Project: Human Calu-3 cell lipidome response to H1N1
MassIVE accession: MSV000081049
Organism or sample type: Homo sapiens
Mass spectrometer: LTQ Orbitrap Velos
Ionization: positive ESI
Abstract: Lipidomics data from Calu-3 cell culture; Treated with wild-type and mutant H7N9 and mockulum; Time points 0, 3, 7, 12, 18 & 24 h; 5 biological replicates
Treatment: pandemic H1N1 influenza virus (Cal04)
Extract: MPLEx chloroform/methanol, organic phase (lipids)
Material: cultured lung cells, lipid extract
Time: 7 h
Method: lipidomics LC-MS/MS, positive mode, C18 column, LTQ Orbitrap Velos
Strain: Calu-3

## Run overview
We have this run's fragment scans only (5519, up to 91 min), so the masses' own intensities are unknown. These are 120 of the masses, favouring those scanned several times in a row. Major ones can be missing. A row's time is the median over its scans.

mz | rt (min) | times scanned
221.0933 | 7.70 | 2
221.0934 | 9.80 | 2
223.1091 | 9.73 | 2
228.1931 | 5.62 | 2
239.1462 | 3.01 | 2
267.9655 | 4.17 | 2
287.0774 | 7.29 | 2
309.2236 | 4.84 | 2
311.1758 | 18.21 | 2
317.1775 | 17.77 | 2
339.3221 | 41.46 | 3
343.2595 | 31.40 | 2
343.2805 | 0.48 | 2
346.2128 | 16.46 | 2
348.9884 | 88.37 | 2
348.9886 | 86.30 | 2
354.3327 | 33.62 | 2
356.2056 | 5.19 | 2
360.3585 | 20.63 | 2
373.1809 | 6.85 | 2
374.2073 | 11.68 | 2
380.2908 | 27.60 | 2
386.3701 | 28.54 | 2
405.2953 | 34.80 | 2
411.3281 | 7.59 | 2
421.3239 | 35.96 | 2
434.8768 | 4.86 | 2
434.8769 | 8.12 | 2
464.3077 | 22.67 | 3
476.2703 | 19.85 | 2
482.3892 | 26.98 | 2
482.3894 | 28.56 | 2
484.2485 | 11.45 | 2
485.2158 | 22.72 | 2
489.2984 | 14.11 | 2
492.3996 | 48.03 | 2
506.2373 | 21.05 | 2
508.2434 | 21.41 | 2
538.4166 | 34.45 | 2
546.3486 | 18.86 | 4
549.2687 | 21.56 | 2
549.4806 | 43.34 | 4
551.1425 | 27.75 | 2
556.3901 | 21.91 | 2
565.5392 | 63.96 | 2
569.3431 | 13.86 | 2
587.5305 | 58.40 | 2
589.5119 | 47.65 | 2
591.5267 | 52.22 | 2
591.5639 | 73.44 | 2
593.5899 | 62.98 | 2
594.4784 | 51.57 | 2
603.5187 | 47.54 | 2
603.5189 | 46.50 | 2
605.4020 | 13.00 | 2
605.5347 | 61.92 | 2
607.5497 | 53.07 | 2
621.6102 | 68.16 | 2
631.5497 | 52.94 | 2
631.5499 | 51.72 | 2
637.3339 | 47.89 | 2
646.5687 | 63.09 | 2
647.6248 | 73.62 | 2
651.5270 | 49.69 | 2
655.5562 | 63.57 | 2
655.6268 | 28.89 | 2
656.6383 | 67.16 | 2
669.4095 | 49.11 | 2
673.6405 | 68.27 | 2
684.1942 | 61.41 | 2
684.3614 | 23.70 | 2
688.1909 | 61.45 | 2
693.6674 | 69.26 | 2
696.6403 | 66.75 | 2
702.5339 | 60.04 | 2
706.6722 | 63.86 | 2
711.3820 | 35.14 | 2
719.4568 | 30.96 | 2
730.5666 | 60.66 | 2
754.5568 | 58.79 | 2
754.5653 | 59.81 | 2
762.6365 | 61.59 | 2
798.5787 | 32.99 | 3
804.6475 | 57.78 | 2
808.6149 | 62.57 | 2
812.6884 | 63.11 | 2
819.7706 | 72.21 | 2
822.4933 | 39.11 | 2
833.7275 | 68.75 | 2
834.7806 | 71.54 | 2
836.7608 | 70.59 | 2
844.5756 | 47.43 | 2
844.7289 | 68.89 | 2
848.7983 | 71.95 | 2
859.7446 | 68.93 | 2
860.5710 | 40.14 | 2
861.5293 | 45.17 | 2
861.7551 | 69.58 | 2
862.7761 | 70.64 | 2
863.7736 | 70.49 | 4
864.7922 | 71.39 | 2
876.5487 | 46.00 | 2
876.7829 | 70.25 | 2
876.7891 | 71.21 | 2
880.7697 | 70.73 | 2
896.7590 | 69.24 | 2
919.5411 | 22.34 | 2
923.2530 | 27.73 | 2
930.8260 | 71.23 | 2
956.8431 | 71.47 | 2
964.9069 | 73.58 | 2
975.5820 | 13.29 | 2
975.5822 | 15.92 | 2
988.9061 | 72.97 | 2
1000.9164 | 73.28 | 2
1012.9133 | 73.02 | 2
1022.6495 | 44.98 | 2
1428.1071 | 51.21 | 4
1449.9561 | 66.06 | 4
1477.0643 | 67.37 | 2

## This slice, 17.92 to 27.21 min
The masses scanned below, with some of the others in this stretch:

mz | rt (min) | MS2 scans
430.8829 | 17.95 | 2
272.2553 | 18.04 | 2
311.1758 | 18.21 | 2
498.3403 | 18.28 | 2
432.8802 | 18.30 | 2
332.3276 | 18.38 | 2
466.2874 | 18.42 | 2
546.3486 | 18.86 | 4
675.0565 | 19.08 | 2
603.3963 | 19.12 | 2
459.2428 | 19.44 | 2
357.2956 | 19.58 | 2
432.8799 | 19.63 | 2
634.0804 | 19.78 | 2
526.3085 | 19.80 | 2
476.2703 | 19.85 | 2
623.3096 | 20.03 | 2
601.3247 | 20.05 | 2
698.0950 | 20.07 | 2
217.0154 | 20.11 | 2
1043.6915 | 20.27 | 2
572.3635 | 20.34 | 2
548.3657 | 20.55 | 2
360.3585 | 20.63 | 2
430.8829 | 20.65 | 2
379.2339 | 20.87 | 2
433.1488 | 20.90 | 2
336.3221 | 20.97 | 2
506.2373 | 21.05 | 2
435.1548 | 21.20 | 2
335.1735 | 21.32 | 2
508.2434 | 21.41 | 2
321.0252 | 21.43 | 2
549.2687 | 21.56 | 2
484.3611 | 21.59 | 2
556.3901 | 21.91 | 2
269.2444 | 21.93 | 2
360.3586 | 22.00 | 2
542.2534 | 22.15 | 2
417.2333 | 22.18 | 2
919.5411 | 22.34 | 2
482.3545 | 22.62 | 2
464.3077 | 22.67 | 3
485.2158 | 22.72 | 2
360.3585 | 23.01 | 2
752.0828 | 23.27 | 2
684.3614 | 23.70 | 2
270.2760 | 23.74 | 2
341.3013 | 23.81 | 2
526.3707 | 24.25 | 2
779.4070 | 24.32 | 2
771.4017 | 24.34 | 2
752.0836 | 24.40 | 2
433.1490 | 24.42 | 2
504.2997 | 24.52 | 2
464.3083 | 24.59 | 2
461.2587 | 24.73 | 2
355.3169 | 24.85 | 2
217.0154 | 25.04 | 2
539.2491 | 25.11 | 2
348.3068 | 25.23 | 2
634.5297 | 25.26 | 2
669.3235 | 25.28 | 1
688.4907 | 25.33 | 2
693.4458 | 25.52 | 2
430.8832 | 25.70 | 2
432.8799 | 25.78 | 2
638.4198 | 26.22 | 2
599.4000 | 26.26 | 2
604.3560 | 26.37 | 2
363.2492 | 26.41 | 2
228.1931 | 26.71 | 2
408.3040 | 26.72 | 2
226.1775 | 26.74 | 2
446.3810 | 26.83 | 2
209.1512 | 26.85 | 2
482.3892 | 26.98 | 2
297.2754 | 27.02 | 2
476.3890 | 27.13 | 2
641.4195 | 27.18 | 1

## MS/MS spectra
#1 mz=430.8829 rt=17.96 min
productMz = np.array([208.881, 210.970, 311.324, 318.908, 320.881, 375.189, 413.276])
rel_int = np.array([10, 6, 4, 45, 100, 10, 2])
Reads as inorganic or metal-containing ion. Confidence 0.80.

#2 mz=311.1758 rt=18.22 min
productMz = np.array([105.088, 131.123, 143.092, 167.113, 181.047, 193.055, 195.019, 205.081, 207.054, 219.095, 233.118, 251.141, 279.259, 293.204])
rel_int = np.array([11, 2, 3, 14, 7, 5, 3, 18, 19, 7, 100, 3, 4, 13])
Best ion formula, uncertain: C19H23N2O2+. This scan alone may not settle the call.

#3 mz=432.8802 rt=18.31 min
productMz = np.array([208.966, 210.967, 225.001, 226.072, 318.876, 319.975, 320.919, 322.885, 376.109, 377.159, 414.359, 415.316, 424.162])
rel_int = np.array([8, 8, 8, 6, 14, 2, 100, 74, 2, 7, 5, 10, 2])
Reads as inorganic or metal-containing ion. This scan alone may not settle the call. Confidence 0.75.

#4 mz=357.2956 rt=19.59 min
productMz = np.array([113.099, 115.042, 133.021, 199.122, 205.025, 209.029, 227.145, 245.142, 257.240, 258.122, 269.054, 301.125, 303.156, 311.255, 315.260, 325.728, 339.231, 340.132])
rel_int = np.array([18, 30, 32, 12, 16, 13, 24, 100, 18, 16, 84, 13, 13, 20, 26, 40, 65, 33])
Mass differences fit C2H6O to 311.255.

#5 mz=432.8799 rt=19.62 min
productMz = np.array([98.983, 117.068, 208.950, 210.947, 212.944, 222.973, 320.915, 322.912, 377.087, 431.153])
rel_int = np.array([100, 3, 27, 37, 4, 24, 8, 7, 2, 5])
Reads as inorganic or metal-containing ion. Confidence 0.80.

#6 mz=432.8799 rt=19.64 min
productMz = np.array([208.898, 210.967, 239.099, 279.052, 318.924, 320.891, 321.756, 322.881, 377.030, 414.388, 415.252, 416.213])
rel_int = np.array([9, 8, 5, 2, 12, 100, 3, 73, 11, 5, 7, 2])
Reads as inorganic or metal-containing ion. This scan alone may not settle the call. Confidence 0.78.

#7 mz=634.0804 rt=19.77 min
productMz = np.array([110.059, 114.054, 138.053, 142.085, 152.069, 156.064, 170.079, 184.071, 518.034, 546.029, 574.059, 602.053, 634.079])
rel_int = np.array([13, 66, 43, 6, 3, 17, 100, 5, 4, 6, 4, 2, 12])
Unknown.

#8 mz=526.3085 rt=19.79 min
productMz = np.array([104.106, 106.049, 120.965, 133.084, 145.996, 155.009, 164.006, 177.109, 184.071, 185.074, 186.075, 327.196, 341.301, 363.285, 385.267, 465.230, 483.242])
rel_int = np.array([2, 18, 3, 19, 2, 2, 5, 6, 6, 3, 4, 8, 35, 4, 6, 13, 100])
Best ion formula, uncertain: C33H40N3O3+. This scan alone may not settle the call. Much of the strong signal is not assigned to this ion.

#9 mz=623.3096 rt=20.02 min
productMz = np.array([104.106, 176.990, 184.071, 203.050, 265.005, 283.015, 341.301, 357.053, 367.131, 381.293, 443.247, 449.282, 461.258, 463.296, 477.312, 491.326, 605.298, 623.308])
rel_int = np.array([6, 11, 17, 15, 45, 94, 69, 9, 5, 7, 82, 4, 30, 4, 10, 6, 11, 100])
Mass differences fit H2O to 605.298, C6H10O5 to 461.258, C6H12O6 to 443.247.

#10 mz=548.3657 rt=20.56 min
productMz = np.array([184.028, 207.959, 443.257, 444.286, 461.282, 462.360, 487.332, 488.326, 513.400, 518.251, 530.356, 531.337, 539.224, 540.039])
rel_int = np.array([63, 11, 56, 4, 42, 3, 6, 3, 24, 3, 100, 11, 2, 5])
Mass differences fit NH3 to 531.337, H2O to 530.356.

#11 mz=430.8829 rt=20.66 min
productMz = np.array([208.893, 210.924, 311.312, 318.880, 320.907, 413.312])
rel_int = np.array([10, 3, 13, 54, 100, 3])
Reads as inorganic or metal-containing ion. Confidence 0.80.

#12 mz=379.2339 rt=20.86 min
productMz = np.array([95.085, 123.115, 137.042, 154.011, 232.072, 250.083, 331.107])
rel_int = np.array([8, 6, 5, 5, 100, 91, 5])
By mass alone: 95.085 C7H11+. Candidate ion formulas, none certain: C19H31N4O4+ 0.34.

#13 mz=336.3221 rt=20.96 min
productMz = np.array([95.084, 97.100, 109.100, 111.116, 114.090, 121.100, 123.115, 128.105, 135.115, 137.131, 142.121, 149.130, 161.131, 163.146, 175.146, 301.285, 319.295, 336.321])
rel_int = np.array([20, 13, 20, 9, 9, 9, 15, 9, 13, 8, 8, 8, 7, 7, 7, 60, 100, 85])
Mass differences fit NH3 to 319.295, H2O + NH3 to 301.285.

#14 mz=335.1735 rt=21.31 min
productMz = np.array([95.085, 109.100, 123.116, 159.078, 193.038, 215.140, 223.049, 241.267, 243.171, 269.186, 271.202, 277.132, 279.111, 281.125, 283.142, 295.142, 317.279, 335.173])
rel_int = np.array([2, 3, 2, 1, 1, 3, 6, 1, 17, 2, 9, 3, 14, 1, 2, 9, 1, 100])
Mass differences fit C4H8 to 279.111. By mass alone: 95.085 C7H11+.

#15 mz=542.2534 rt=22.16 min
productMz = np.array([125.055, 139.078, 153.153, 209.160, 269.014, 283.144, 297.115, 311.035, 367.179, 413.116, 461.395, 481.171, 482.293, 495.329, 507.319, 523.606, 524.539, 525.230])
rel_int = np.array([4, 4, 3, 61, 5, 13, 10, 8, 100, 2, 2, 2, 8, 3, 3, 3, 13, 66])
Not annotated.

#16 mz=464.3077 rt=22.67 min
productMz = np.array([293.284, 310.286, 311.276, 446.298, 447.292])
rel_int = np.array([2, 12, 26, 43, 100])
Best ion formula, uncertain: C20H42N5O7+. Much of the strong signal is not assigned to this ion.

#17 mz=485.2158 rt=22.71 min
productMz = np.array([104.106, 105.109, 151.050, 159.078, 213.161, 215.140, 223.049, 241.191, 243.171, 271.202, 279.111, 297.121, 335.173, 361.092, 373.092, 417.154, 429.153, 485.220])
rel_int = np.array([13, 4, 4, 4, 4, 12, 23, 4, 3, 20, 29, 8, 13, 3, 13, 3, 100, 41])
Best ion formula, uncertain: C25H34NaO8+. This scan alone may not settle the call. Confidence 0.67.
Peaks: 485.220 C25H34NaO8+ precursor; 429.153 C21H26NaO8+ (loss of C4H8); 271.202 C17H28NaO+; 215.140 C13H20NaO+

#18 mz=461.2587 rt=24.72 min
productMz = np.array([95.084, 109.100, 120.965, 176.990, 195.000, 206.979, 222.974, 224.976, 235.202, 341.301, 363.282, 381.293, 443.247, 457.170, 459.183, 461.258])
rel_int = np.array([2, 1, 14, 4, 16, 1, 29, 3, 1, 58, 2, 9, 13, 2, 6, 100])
Mass differences fit H2O to 443.247, HPO3 to 381.293.

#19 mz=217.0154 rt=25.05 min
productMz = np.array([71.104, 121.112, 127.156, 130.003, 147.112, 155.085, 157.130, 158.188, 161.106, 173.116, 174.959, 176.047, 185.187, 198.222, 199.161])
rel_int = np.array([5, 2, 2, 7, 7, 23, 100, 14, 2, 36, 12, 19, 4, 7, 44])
Unknown.

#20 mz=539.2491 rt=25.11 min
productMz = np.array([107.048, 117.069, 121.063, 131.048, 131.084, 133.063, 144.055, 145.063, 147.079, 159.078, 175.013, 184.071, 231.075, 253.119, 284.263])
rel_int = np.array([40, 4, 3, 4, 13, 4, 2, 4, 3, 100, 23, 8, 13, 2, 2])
Likely Siponimod, CCc1cc(C(C)=NOCc2ccc(C3CCCCC3)c(C(F)(F)F)c2)ccc1CN1CC(C(=O)O)C1 (C29H35F3N2O3, [M+Na]+). Confidence 0.88. Class: Benzene and substituted derivatives. This scan alone may not settle the call.
Structure candidates for C29H35F3N2O3 [M+Na]+, most likely first: Siponimod, CCc1cc(C(C)=NOCc2ccc(C3CCCCC3)c(C(F)(F)F)c2)ccc1CN1CC(C(=O)O)C1, p=0.88; none of these, p=0.12

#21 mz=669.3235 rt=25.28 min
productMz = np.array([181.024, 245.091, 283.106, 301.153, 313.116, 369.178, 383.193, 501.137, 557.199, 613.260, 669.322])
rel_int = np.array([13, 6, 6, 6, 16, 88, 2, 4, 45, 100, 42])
Mass differences fit C4H8 to 613.260. Candidate ion formulas, none certain: C32H49N2O13+ 0.11.

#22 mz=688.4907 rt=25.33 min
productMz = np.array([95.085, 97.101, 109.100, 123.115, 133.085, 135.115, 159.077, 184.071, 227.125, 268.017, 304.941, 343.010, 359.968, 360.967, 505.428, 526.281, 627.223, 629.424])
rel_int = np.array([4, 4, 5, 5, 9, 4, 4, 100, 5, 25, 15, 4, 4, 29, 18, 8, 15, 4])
Ion formula C37H71NO8P+; adduct and structure open.

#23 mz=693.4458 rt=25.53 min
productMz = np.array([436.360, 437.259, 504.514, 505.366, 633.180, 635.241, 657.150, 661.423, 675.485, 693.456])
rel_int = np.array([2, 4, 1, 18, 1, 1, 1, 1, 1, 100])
Best ion formula, uncertain: C37H67NaO8P+. Another ion of the same compound would help confirm this. Confidence 0.69.
Peaks: 661.423 C36H63NaO7P+ (loss of CH4O)

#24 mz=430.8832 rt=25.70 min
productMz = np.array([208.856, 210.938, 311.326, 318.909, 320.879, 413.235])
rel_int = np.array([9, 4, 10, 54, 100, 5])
Reads as inorganic or metal-containing ion. Confidence 0.80.

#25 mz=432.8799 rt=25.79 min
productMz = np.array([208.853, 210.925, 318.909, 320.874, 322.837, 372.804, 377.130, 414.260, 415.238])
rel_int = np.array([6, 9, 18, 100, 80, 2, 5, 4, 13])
Reads as inorganic or metal-containing ion. This scan alone may not settle the call. Confidence 0.78.

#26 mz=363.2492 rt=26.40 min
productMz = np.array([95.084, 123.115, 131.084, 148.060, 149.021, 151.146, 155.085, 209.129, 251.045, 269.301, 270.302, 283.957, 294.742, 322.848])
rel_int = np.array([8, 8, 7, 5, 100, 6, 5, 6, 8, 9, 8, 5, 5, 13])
Ion C20H36NaO4+, likely [M+Na]+ of C20H36O4; structure open. This scan alone may not settle the call. Confidence 0.79.
Peaks: 155.085 C12H11+; 149.021 C6H6NaO3+

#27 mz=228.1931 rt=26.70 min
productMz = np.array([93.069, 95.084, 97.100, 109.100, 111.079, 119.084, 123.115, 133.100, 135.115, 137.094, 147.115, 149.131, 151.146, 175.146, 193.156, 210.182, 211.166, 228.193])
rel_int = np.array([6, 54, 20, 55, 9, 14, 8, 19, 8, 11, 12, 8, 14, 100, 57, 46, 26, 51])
Mass differences fit NH3 to 211.166, H2O to 210.182, H2O + NH3 to 193.156.

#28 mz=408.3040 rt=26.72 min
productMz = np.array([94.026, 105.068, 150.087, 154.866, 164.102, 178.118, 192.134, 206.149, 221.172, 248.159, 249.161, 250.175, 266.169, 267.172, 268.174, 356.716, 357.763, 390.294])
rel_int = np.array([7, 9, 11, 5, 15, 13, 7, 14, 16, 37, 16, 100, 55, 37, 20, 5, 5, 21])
Mass differences fit H2O to 390.294. Candidate ion formulas, none certain: C23H42N3OS+ 0.17.

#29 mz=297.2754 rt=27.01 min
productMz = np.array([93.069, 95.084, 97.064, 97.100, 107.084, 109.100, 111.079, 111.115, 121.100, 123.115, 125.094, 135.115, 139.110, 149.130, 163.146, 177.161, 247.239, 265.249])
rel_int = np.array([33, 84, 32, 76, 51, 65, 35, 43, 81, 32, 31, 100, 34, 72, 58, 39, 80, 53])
Mass differences fit CH4O to 265.249.

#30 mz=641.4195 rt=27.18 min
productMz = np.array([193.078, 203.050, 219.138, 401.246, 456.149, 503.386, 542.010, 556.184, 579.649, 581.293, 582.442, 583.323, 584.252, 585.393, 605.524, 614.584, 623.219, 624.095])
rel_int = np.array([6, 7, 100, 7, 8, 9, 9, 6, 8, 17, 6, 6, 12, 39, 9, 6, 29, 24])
Candidate ion formulas, none certain: C42H57O5+ 0.17.

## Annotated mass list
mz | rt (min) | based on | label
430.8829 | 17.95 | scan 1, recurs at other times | probably an inorganic or metal-containing ion (perhaps background, or a peak's tail)
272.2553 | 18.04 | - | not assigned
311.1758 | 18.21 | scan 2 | tentatively C19H23N2O2+
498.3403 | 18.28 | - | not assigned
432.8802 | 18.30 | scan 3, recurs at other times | probably an inorganic or metal-containing ion (perhaps background, or a peak's tail)
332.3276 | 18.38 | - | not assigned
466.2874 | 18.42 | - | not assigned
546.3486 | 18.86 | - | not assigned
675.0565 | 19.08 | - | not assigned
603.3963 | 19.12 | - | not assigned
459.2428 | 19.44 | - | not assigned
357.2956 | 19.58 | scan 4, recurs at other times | not assigned (perhaps background, or a peak's tail)
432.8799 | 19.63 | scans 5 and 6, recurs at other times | probably an inorganic or metal-containing ion (perhaps background, or a peak's tail)
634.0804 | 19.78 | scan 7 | not assigned
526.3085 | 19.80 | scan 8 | tentatively C33H40N3O3+ (the spectrum may be mixed)
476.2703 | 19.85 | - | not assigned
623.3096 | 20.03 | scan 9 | not assigned
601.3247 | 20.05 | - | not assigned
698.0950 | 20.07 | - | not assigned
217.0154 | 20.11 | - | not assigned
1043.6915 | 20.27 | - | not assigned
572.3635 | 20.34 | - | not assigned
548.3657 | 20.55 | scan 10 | not assigned
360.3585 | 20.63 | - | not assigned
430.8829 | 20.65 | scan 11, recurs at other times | probably an inorganic or metal-containing ion (perhaps background, or a peak's tail)
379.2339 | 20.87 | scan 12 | not assigned
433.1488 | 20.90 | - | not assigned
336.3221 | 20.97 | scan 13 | not assigned
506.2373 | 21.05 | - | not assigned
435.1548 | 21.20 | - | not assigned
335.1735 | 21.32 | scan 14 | not assigned
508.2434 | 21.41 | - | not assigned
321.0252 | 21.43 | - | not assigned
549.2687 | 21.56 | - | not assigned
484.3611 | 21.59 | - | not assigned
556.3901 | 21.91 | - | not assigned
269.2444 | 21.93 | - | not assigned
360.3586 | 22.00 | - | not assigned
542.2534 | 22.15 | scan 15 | not assigned
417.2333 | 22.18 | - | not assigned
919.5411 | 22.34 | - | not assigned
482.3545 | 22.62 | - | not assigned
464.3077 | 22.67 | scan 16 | tentatively C20H42N5O7+ (the spectrum may be mixed)
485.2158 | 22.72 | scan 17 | tentatively C25H34NaO8+
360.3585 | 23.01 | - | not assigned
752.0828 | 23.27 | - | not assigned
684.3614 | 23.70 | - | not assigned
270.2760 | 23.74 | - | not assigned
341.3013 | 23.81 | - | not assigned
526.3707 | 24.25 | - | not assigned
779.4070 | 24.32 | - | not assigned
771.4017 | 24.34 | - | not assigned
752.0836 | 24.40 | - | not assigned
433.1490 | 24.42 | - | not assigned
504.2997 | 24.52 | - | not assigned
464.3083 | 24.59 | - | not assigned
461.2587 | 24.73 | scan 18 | not assigned
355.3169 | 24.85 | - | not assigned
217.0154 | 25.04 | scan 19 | not assigned
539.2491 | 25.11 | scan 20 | likely Siponimod, C29H35F3N2O3 [M+Na]+
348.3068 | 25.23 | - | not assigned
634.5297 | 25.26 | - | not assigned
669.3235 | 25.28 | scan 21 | not assigned
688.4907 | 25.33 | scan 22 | probably C37H71NO8P+
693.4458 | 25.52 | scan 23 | tentatively C37H67NaO8P+
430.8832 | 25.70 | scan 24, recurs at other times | probably an inorganic or metal-containing ion (perhaps background, or a peak's tail)
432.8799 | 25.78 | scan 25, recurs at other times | probably an inorganic or metal-containing ion (perhaps background, or a peak's tail)
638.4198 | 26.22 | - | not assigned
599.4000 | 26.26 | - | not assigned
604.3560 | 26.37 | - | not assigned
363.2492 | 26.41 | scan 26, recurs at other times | probably C20H36O4 [M+Na]+ (perhaps background, or a peak's tail)
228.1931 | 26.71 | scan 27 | not assigned
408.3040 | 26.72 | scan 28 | not assigned
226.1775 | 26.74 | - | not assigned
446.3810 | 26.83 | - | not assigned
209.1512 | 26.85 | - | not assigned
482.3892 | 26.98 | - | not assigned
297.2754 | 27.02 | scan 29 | not assigned
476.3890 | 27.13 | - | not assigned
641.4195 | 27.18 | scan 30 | not assigned